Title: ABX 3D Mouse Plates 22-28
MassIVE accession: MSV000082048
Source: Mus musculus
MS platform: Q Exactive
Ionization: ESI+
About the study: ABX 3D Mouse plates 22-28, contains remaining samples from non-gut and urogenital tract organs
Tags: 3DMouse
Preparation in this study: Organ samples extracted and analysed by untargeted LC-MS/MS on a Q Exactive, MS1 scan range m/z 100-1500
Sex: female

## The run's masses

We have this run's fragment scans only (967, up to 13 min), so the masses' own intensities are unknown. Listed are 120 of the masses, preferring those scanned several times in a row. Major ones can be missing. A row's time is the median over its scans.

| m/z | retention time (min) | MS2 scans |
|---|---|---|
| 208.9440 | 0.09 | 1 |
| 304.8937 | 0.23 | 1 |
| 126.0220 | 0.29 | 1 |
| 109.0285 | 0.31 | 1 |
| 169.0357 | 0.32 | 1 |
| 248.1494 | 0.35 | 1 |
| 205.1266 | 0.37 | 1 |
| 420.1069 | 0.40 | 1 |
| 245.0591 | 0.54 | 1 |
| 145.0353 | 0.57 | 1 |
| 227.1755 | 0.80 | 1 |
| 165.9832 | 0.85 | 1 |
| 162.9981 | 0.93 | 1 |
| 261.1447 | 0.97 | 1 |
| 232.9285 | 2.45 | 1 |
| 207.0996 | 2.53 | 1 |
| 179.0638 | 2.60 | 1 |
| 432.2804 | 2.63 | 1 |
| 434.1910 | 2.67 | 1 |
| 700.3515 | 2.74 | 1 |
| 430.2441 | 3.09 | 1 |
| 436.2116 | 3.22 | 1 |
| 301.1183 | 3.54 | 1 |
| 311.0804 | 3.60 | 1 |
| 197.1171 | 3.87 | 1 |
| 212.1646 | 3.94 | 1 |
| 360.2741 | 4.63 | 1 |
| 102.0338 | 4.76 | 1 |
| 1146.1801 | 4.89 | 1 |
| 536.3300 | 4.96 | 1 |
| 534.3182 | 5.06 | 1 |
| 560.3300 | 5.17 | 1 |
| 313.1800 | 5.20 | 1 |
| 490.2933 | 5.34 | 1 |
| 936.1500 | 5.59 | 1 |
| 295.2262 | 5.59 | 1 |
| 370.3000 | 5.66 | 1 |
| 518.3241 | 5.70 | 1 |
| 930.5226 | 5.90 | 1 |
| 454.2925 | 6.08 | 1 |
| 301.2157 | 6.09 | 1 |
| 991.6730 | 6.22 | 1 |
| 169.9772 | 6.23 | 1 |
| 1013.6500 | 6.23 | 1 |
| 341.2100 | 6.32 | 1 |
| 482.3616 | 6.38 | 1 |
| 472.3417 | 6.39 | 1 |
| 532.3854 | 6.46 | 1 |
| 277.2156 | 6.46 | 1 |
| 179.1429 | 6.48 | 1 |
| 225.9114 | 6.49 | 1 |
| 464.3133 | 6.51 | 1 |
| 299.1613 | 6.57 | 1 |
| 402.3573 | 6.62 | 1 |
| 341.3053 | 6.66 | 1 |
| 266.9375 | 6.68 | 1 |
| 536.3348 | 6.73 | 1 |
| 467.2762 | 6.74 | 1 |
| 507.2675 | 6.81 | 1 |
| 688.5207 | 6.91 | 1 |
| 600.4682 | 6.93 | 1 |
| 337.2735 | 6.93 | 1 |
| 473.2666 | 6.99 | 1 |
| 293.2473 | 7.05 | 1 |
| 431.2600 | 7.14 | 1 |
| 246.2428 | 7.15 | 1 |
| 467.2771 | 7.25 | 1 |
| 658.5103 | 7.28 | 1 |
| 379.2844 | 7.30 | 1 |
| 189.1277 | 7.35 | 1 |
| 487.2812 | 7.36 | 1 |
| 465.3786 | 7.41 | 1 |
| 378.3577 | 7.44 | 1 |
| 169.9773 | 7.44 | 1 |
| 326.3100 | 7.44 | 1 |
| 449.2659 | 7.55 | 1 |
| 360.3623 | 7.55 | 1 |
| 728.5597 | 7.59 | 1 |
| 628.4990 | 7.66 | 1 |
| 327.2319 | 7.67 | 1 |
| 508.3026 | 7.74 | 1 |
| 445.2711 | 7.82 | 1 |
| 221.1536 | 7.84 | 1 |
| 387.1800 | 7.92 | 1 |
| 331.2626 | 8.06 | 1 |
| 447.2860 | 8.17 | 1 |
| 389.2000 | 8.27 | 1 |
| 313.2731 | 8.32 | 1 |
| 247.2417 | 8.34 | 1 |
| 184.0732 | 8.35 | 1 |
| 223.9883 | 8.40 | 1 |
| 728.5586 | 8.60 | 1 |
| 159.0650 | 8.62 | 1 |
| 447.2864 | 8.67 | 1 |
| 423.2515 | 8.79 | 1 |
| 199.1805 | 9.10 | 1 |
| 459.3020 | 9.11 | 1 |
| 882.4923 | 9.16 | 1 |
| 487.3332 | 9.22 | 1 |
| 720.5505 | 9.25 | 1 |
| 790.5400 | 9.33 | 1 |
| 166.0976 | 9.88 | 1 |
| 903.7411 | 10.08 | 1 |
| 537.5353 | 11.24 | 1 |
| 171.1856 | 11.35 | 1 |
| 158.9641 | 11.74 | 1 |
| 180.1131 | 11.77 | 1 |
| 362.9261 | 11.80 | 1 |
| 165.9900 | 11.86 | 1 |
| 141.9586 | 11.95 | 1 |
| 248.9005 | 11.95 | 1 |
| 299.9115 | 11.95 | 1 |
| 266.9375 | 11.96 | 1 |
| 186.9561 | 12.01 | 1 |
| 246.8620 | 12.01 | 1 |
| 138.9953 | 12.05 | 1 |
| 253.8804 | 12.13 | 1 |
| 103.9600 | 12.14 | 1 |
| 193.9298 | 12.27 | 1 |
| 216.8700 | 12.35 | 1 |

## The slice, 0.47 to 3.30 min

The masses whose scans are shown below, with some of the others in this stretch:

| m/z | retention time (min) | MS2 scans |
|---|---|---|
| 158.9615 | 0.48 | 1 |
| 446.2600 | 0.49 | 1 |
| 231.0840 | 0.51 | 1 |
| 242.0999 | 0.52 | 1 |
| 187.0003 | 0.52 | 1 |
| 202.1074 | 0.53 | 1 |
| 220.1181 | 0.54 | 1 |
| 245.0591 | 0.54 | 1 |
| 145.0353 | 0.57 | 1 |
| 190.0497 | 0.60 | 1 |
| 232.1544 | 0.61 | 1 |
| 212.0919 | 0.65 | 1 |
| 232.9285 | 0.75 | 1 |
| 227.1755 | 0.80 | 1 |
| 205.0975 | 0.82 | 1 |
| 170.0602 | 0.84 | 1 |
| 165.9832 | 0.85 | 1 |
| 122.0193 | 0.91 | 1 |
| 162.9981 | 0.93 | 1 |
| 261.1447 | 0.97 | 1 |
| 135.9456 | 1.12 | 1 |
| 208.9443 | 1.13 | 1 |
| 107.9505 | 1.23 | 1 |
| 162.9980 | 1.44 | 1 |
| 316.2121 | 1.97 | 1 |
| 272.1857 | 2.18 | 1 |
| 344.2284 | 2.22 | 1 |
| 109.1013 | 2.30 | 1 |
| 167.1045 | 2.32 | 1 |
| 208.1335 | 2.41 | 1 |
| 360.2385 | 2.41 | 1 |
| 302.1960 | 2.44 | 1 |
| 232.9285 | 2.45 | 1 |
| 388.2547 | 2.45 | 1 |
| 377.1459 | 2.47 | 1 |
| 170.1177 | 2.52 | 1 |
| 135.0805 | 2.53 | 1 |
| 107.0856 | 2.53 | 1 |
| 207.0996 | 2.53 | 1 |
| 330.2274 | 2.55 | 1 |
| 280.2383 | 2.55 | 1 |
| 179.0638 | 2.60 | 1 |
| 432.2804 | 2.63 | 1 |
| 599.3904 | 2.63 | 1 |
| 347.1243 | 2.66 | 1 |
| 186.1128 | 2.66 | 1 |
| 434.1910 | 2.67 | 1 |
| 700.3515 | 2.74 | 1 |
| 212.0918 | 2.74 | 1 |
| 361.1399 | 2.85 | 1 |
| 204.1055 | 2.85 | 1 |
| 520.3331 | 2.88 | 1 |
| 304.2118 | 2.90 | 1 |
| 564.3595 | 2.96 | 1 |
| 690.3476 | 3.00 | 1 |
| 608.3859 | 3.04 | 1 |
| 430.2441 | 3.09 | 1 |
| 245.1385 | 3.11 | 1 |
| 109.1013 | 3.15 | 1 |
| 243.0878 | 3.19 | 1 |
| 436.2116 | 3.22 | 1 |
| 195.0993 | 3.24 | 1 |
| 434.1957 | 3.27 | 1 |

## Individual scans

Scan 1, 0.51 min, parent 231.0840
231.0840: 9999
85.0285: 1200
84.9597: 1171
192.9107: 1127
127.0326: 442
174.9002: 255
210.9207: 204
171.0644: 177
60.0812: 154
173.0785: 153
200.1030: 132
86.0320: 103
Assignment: Tentative composition C8H16NaO6+. The call may need more than this one scan.

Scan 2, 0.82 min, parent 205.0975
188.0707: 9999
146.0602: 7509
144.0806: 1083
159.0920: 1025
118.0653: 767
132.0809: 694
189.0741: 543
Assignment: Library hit: Tryptophan; C11H12N2O2; [M+H]+; NC(Cc1c[nH]c2ccccc12)C(=O)O. Alternative with the same formula: O=C(O)CNCc1c[nH]c2ccccc12.
Annotated peaks: 118.0653 C8H8N+ (loss of C3H5NO2); 132.0809 C9H10N+ (loss of C2H3NO2); 144.0806 C10H10N+ (loss of CH3NO2); 146.0602 C9H8NO+ (loss of C2H5NO); 159.0920 C10H11N2+ (loss of CH2O2); 188.0707 C11H10NO2+ (loss of NH3)

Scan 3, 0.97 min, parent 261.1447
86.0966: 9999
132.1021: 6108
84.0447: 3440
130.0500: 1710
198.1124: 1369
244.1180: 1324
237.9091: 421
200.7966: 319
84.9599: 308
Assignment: gamma-Glutamylleucine, C11H20N2O5, [M+H]+, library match (level 2). SMILES CC(C)CC(N=C(O)CCC(N)C(=O)O)C(=O)O Isomers are not excluded. Compound class: Carboxylic acids and derivatives.
Annotated peaks: 84.0447 C4H6NO+; 86.0966 C5H12N+; 130.0500 C5H8NO3+; 132.1021 C6H14NO2+; 198.1124 C10H16NO3+ (loss of CH5NO2); 244.1180 C11H18NO5+ (loss of NH3)

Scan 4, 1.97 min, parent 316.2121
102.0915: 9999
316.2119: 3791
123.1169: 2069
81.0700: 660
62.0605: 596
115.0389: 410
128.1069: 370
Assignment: Likely formula C16H29NO5 ([M+H]+, ion C16H30NO5+).
Structure candidates for C16H29NO5 [M+H]+, most likely first: COC(=O)CCC(=O)OCCN1C(C)(C)CC(O)CC1(C)C 0.11; CC1(C)CC(OC(=O)CCCC(=O)O)CC(C)(C)N1CCO (in silico) 0.03; COC(=O)CCC(=O)OC1CC(C)(C)N(CCO)C(C)(C)C1 (in silico) 0.03; not listed 0.83
Annotated peaks: 62.0605 C2H8NO+; 81.0700 C6H9+; 102.0915 C5H12NO+; 115.0389 C5H7O3+; 123.1169 C9H15+; 316.2119 C16H30NO5+ (precursor)

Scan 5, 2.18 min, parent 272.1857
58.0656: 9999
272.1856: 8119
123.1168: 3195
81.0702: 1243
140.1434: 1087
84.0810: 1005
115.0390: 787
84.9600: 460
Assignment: Likely formula C14H25NO4 ([M+H]+, ion C14H26NO4+). Class: Fatty Acyls.
Structure candidates for C14H25NO4 [M+H]+, most likely first: COC(=O)CCC(=O)OC1CC(C)(C)NC(C)(C)C1 0.25; CC1(C)CC(OC(=O)CCCC(=O)O)CC(C)(C)N1 0.23; CC(CC(=O)OC1CC(C)(C)NC(C)(C)C1)C(=O)O 0.04; not listed 0.48
Annotated peaks: 58.0656 C3H8N+; 81.0702 C6H9+; 84.0810 C5H10N+; 115.0390 C5H7O3+; 123.1168 C9H15+; 140.1434 C9H18N+; 272.1856 C14H26NO4+ (precursor)

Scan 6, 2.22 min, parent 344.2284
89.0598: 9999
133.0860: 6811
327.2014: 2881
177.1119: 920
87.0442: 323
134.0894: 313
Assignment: heptaethylene glycol, OCCOCCOCCOCCOCCOCCOCCO; C14H30O8, [M+NH4]+. No standard was run. Class: Organooxygen compounds.
Structure candidates for C14H30O8 [M+NH4]+, most likely first: heptaethylene glycol, OCCOCCOCCOCCOCCOCCOCCO 0.96; not listed 0.04
Annotated peaks: 89.0598 C4H9O2+ (*CCOCCO); 133.0860 C6H13O3+ (*CCOCCOCCO); 177.1119 C8H17O4+ (*CCOCCOCCOCCO); 327.2014 C14H31O8+ (loss of NH3)

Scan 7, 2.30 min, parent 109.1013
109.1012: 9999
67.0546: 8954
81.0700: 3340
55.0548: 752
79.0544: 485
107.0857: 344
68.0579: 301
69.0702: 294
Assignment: The ion is C8H13+.
Annotated peaks: 55.0548 C4H7+ (loss of C4H6); 67.0546 C5H7+ (loss of C3H6); 79.0544 C6H7+ (loss of C2H6); 81.0700 C6H9+ (loss of C2H4); 109.1012 C8H13+ (precursor)

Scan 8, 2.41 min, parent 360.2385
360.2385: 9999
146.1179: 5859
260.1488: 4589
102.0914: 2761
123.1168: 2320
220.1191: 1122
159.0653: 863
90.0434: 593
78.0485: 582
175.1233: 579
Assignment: Likely formula C18H33NO6 ([M+H]+, ion C18H34NO6+). Class: Fatty Acyls.
Structure candidates for C18H33NO6 [M+H]+, most likely first: COC(=O)CCC(=O)OCCOCCN1C(C)(C)CC(O)CC1(C)C (in silico) 0.13; COC(=O)CCC(=O)OC1CC(C)(C)N(OCC(C)(C)O)C(C)(C)C1 0.07; not listed 0.80
Annotated peaks: 102.0914 C5H12NO+; 123.1168 C9H15+; 146.1179 C7H16NO2+; 159.0653 C7H11O4+; 220.1191 C9H18NO5+; 260.1488 C12H22NO5+; 360.2385 C18H34NO6+ (precursor)

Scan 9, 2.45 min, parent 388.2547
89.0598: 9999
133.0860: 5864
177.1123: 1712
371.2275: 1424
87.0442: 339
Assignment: Octaethylene glycol, OCCOCCOCCOCCOCCOCCOCCOCCO; C16H34O9, [M+NH4]+. No standard was run. Class: Organooxygen compounds.
Structure candidates for C16H34O9 [M+NH4]+, most likely first: Octaethylene glycol, OCCOCCOCCOCCOCCOCCOCCOCCO 0.90; not listed 0.10
Annotated peaks: 89.0598 C4H9O2+ (*CCOCCO); 133.0860 C6H13O3+ (*CCOCCOCCO); 177.1123 C8H17O4+ (*CCOCCOCCOCCO); 371.2275 C16H35O9+ (loss of NH3)

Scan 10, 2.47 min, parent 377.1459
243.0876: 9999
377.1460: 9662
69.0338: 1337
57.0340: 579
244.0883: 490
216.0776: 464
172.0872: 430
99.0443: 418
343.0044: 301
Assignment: [M+H]+, C17H20N4O6, Cc1cc2nc3c(=O)[nH]c(=O)nc-3n(CC(O)C(O)C(O)CO)c2cc1C, Riboflavin [level 2]. Compound class: Organoheterocyclic compounds / Pteridines and derivatives.
Annotated peaks: 57.0340 C3H5O+; 69.0338 C4H5O+; 99.0443 C5H7O2+; 172.0872 C10H10N3+; 216.0776 C11H10N3O2+; 377.1460 C17H21N4O6+ (precursor)

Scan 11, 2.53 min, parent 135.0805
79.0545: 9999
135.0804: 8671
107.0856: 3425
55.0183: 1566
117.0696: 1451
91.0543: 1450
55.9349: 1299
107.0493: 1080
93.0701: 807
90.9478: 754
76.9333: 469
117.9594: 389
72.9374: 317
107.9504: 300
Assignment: The ion is C9H11O+.
Annotated peaks: 55.0183 C3H3O+ (loss of C6H8); 79.0545 C6H7+ (loss of C3H4O); 91.0543 C7H7+ (loss of C2H4O); 93.0701 C7H9+ (loss of C2H2O); 107.0493 C7H7O+ (loss of C2H4); 107.0856 C8H11+ (loss of CO); 117.0696 C9H9+ (loss of H2O); 135.0804 C9H11O+ (precursor)

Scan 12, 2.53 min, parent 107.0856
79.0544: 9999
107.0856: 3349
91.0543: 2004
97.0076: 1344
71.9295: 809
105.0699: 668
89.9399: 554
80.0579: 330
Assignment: Tentative composition C8H11+.
Annotated peaks: 79.0544 C6H7+ (loss of C2H4); 91.0543 C7H7+ (loss of CH4); 107.0856 C8H11+ (precursor)

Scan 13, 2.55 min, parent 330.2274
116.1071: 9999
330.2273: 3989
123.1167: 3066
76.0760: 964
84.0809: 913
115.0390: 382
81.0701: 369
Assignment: Likely formula C17H31NO5 ([M+H]+, ion C17H32NO5+).
Structure candidates for C17H31NO5 [M+H]+, most likely first: COCCN1C(C)(C)CC(OC(=O)CCCC(=O)O)CC1(C)C (in silico) 0.09; COCCN1C(C)(C)CC(OC(=O)CCC(=O)OC)CC1(C)C (in silico) 0.06; not listed 0.85
Annotated peaks: 76.0760 C3H10NO+; 84.0809 C5H10N+; 116.1071 C6H14NO+; 123.1167 C9H15+; 330.2273 C17H32NO5+ (precursor)

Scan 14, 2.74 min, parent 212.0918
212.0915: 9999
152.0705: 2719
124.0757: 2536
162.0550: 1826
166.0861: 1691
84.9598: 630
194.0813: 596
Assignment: Likely formula C10H13NO4 ([M+H]+, ion C10H14NO4+).
Annotated peaks: 124.0757 C7H10NO+ (loss of C3H4O3); 152.0705 C8H10NO2+ (loss of C2H4O2); 162.0550 C9H8NO2+; 166.0861 C9H12NO2+ (loss of CH2O2); 194.0813 C10H12NO3+ (loss of H2O); 212.0915 C10H14NO4+ (precursor)

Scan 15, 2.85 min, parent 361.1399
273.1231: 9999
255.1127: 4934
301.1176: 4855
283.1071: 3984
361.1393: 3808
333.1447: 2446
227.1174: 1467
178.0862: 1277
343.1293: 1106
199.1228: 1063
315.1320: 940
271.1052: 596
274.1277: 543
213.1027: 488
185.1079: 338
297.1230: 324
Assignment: Likely formula C18H20N2O6 ([M+H]+, ion C18H21N2O6+).
Structure candidates for C18H20N2O6 [M+H]+, most likely first: CC1=C(CCC(=O)O)C(=Cc2[nH]c(C=O)c(C)c2CCC(=O)O)NC1=O (in silico) 0.09; Cc1c(-c2[nH]c(C=O)c(CCC(=O)O)c2C)[nH]c(C=O)c1CCC(=O)O (in silico) 0.03; Cc1c(C=O)[nH]c(-c2[nH]c(C=O)c(C)c2CCC(=O)O)c1CCC(=O)O (in silico) 0.03; not listed 0.85
Annotated peaks: 178.0862 C10H12NO2+; 199.1228 C13H15N2+; 213.1027 C13H13N2O+; 227.1174 C14H15N2O+; 255.1127 C15H15N2O2+; 273.1231 C15H17N2O3+ (loss of C3H4O3); 283.1071 C16H15N2O3+ (loss of C2H6O3); 301.1176 C16H17N2O4+ (loss of C2H4O2); 333.1447 C17H21N2O5+ (loss of CO); 343.1293 C18H19N2O5+ (loss of H2O); 361.1393 C18H21N2O6+ (precursor)

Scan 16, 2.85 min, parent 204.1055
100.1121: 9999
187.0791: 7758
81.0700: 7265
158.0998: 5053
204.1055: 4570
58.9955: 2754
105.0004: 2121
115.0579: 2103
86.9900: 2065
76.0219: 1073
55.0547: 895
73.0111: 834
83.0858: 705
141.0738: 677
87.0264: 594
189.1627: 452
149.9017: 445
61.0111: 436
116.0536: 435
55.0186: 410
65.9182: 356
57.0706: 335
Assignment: Likely formula C9H17NO2S ([M+H]+, ion C9H18NO2S+).
Structure candidates for C9H17NO2S [M+H]+, most likely first: 2-pentyl-1,3-thiazolidine-4-carboxylic acid, CCCCCC1NC(C(=O)O)CS1 0.27; 2-pentan-2-yl-1,3-thiazolidine-4-carboxylic acid, CCCC(C)C1NC(C(=O)O)CS1 0.12; CC(C)CCC1NC(C(=O)O)CS1 (in silico) 0.04; CCC(C)CC1NC(C(=O)O)CS1 (in silico) 0.03; not listed 0.54
Annotated peaks: 55.0186 C3H3O+; 55.0547 C4H7+; 58.9955 C2H3S+; 61.0111 C2H5S+; 73.0111 C3H5S+; 76.0219 C2H6NS+; 81.0700 C6H9+; 83.0858 C6H11+; 86.9900 C3H3OS+; 87.0264 C4H7S+; 100.1121 C6H14N+; 105.0004 C3H5O2S+ (loss of C6H13N); 115.0579 C6H11S+ (loss of C3H7NO2); 116.0536 C5H10NS+ (loss of C4H8O2); 141.0738 C8H13S+ (loss of CH5NO2); 158.0998 C8H16NS+ (loss of CH2O2); 187.0791 C9H15O2S+ (loss of NH3); 204.1055 C9H18NO2S+ (precursor)

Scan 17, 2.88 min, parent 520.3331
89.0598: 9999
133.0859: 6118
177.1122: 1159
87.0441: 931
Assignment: undecaethylene glycol, OCCOCCOCCOCCOCCOCCOCCOCCOCCOCCOCCO; C22H46O12, [M+NH4]+. No standard was run.
Structure candidates for C22H46O12 [M+NH4]+, most likely first: undecaethylene glycol, OCCOCCOCCOCCOCCOCCOCCOCCOCCOCCOCCO 0.95; not listed 0.05
Annotated peaks: 87.0441 C4H7O2+; 89.0598 C4H9O2+ (*CCOCCO); 133.0859 C6H13O3+ (*CCOCCOCCO); 177.1122 C8H17O4+ (*CCOCCOCCOCCO)

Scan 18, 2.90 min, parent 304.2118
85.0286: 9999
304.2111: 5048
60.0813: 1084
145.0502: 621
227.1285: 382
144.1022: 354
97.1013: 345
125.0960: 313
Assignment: Level 3: CAR 8:0;O | C15H29NO5 | [M+H]+.
Annotated peaks: 60.0813 C3H10N+; 85.0286 C4H5O2+; 145.0502 C6H9O4+; 304.2111 C15H30NO5+ (precursor)

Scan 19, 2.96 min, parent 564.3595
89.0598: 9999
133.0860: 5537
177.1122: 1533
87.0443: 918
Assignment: C24H50O13, [M+NH4]+: dodecaethylene glycol or an isomer (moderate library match). OCCOCCOCCOCCOCCOCCOCCOCCOCCOCCOCCOCCO.
Annotated peaks: 87.0443 C4H7O2+; 89.0598 C4H9O2+; 133.0860 C6H13O3+; 177.1122 C8H17O4+

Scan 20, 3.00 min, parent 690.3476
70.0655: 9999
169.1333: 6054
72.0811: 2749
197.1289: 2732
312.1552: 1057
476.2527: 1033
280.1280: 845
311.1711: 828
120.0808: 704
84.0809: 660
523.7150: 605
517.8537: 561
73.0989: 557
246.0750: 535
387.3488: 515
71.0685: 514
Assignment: Likely formula C32H47N7O10 ([M+H]+, ion C32H48N7O10+). Class: Carboxylic acids and derivatives.
Structure candidates for C32H47N7O10 [M+H]+, most likely first: CC(C)C(N)C(=O)NC(CC(=O)O)C(=O)N1CCCC1C(=O)NC(C(=O)NC(CC(N)=O)C(=O)NC(Cc1ccccc1)C(=O)O)C(C)C (in silico) 0.21; not listed 0.79
Annotated peaks: 70.0655 C4H8N+; 72.0811 C4H10N+; 84.0809 C5H10N+; 120.0808 C8H10N+; 169.1333 C9H17N2O+; 197.1289 C10H17N2O2+; 387.3488 C24H43N4+

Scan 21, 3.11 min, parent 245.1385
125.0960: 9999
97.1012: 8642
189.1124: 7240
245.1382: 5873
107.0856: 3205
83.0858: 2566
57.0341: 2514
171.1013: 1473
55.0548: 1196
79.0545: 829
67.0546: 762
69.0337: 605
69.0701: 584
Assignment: Level 3: related to the [M+H]+ ion of Diethyl 2-methyl-3-oxosuccinate, CCOC(=O)C(=O)C(C)C(=O)OCC, with +C3H6 (+42.0470 Da). Ion C12H21O5+, neutral C12H20O5. The formula is firmer than the structure.
Annotated peaks: 55.0548 C4H7+; 57.0341 C3H5O+; 67.0546 C5H7+; 69.0337 C4H5O+; 69.0701 C5H9+; 79.0545 C6H7+; 83.0858 C6H11+; 97.1012 C7H13+; 107.0856 C8H11+; 125.0960 C8H13O+; 171.1013 C9H15O3+ (loss of C3H6O2); 189.1124 C9H17O4+ (loss of C3H4O); 245.1382 C12H21O5+ (precursor)

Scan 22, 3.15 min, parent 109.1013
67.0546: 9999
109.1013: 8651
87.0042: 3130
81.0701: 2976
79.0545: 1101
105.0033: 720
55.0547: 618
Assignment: The ion is C8H13+.
Annotated peaks: 55.0547 C4H7+ (loss of C4H6); 67.0546 C5H7+ (loss of C3H6); 79.0545 C6H7+ (loss of C2H6); 81.0701 C6H9+ (loss of C2H4); 109.1013 C8H13+ (precursor)

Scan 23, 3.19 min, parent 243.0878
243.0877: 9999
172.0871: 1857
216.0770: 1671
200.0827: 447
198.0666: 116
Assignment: lumichrome, Cc1cc2nc3[nH]c(=O)[nH]c(=O)c3nc2cc1C; C12H10N4O2, [M+H]+. No standard was run. Class: Pteridines and derivatives.
Structure candidates for C12H10N4O2 [M+H]+, most likely first: lumichrome, Cc1cc2nc3[nH]c(=O)[nH]c(=O)c3nc2cc1C 0.95; not listed 0.05
Annotated peaks: 172.0871 C10H10N3+ (loss of C2HNO2); 198.0666 C11H8N3O+ (loss of CH3NO); 200.0827 C11H10N3O+ (loss of HNCO); 216.0770 C11H10N3O2+ (loss of HCN); 243.0877 C12H11N4O2+ (precursor)

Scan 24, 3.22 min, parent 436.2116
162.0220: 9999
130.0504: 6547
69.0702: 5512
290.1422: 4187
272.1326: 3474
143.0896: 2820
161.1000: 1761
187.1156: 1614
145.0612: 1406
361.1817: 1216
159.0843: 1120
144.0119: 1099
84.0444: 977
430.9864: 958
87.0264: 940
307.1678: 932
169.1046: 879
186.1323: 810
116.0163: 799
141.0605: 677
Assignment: Likely formula C18H33N3O7S ([M+H]+, ion C18H34N3O7S+). Class: Carboxylic acids and derivatives.
Annotated peaks: 69.0702 C5H9+; 84.0444 C4H6NO+; 87.0264 C4H7S+; 116.0163 C4H6NOS+; 130.0504 C5H8NO3+; 143.0896 C8H15S+; 144.0119 C5H6NO2S+; 145.0612 C5H9N2O3+; 159.0843 C8H15OS+; 161.1000 C8H17OS+; 162.0220 C5H8NO3S+; 169.1046 C10H17S+; 187.1156 C10H19OS+; 272.1326 C13H22NO3S+; 290.1422 C13H24NO4S+; 307.1678 C13H27N2O4S+

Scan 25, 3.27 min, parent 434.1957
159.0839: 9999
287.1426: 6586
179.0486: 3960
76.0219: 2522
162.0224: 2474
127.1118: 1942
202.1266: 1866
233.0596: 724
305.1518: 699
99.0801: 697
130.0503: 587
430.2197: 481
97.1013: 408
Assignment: Likely formula C18H31N3O7S ([M+H]+, ion C18H32N3O7S+). Class: Carboxylic acids and derivatives.
Structure candidates for C18H31N3O7S [M+H]+, most likely first: CCCCCC(=O)CCSCC(NC(=O)CCC(N)C(=O)O)C(=O)NCC(=O)O (in silico) 0.21; not listed 0.79
Annotated peaks: 76.0219 C2H6NS+; 97.1013 C7H13+; 99.0801 C6H11O+; 127.1118 C8H15O+; 130.0503 C5H8NO3+; 159.0839 C8H15OS+; 162.0224 C5H8NO3S+; 202.1266 C10H20NOS+; 287.1426 C13H23N2O3S+; 305.1518 C13H25N2O4S+

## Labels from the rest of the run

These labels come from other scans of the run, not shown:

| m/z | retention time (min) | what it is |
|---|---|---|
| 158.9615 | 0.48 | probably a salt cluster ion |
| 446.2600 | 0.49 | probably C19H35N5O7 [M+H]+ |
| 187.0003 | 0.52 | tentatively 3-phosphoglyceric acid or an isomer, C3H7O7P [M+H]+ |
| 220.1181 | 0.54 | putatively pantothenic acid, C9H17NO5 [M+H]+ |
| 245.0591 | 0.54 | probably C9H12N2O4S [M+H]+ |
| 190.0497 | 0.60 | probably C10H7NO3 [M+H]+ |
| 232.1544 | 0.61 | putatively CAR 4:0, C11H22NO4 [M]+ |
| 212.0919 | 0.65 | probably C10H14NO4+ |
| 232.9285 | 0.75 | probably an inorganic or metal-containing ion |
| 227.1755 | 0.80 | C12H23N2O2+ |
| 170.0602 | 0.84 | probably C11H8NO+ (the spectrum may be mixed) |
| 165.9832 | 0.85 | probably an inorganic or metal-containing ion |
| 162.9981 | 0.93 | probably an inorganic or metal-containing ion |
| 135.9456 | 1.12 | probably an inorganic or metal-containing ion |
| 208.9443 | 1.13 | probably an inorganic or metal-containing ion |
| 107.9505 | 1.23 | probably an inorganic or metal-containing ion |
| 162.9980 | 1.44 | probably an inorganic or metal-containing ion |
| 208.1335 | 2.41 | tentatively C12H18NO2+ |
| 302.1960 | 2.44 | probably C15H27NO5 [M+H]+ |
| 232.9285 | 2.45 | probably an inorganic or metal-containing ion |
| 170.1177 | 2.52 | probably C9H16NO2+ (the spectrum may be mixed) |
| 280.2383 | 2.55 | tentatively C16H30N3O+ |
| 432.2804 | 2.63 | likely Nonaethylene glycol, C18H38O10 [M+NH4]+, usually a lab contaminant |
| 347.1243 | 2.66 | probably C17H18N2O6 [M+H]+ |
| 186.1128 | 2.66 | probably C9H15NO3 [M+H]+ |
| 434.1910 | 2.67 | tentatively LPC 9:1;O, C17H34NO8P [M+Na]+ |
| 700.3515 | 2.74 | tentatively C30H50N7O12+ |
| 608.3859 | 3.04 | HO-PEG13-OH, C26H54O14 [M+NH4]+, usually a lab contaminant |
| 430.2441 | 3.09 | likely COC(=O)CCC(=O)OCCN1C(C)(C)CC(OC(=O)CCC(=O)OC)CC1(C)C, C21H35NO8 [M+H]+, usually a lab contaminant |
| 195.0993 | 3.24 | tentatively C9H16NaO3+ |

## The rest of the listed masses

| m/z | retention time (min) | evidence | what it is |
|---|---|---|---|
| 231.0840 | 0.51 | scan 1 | tentatively C8H16NaO6+ |
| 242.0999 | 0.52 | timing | probably [M+Na]+ of the molecule that gives 220.1181 (putatively pantothenic acid) |
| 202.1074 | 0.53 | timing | probably [M+H-H2O]+ of the molecule that gives 220.1181 (putatively pantothenic acid) |
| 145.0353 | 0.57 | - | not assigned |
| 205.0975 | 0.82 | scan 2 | putatively Tryptophan or an isomer, C11H12N2O2 [M+H]+ |
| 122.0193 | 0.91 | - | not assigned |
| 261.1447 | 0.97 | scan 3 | putatively gamma-Glutamylleucine or an isomer, C11H20N2O5 [M+H]+ |
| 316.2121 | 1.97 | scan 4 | probably C16H29NO5 [M+H]+ |
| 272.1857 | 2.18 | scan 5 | probably C14H25NO4 [M+H]+ |
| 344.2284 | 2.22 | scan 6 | heptaethylene glycol, C14H30O8 [M+NH4]+, usually a lab contaminant |
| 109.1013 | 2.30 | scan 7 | C8H13+ |
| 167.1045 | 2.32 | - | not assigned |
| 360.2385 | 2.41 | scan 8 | probably C18H33NO6 [M+H]+ |
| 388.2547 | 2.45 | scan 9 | Octaethylene glycol, C16H34O9 [M+NH4]+, usually a lab contaminant |
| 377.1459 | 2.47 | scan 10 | putatively Riboflavin, C17H20N4O6 [M+H]+ |
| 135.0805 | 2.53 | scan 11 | C9H11O+ |
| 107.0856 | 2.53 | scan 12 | tentatively C8H11+ |
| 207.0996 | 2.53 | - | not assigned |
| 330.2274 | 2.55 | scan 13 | probably C17H31NO5 [M+H]+ |
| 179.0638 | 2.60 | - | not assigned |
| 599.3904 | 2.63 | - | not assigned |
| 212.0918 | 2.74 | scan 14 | probably C10H13NO4 [M+H]+ |
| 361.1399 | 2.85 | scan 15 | probably C18H20N2O6 [M+H]+ |
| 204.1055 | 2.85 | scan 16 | probably C9H17NO2S [M+H]+ |
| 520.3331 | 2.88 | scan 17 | undecaethylene glycol, C22H46O12 [M+NH4]+, usually a lab contaminant |
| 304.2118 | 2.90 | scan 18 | CAR 8:0;O, C15H29NO5 [M+H]+ |
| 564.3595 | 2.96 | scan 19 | tentatively dodecaethylene glycol or an isomer, C24H50O13 [M+NH4]+, usually a lab contaminant |
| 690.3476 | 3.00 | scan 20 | probably C32H47N7O10 [M+H]+ |
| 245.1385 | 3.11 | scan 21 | probably C12H20O5 [M+H]+ |
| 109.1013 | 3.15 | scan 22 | C8H13+ |
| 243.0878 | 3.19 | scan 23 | lumichrome, C12H10N4O2 [M+H]+ |
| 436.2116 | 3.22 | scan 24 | probably C18H33N3O7S [M+H]+ |
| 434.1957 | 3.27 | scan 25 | probably C18H31N3O7S [M+H]+ |

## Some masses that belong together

- At 0.54 min, 3 masses probably come from one molecule, putatively pantothenic acid (C9H17NO5): 220.1181 [M+H]+, 242.0999 [M+Na]+ and 202.1074 [M+H-H2O]+.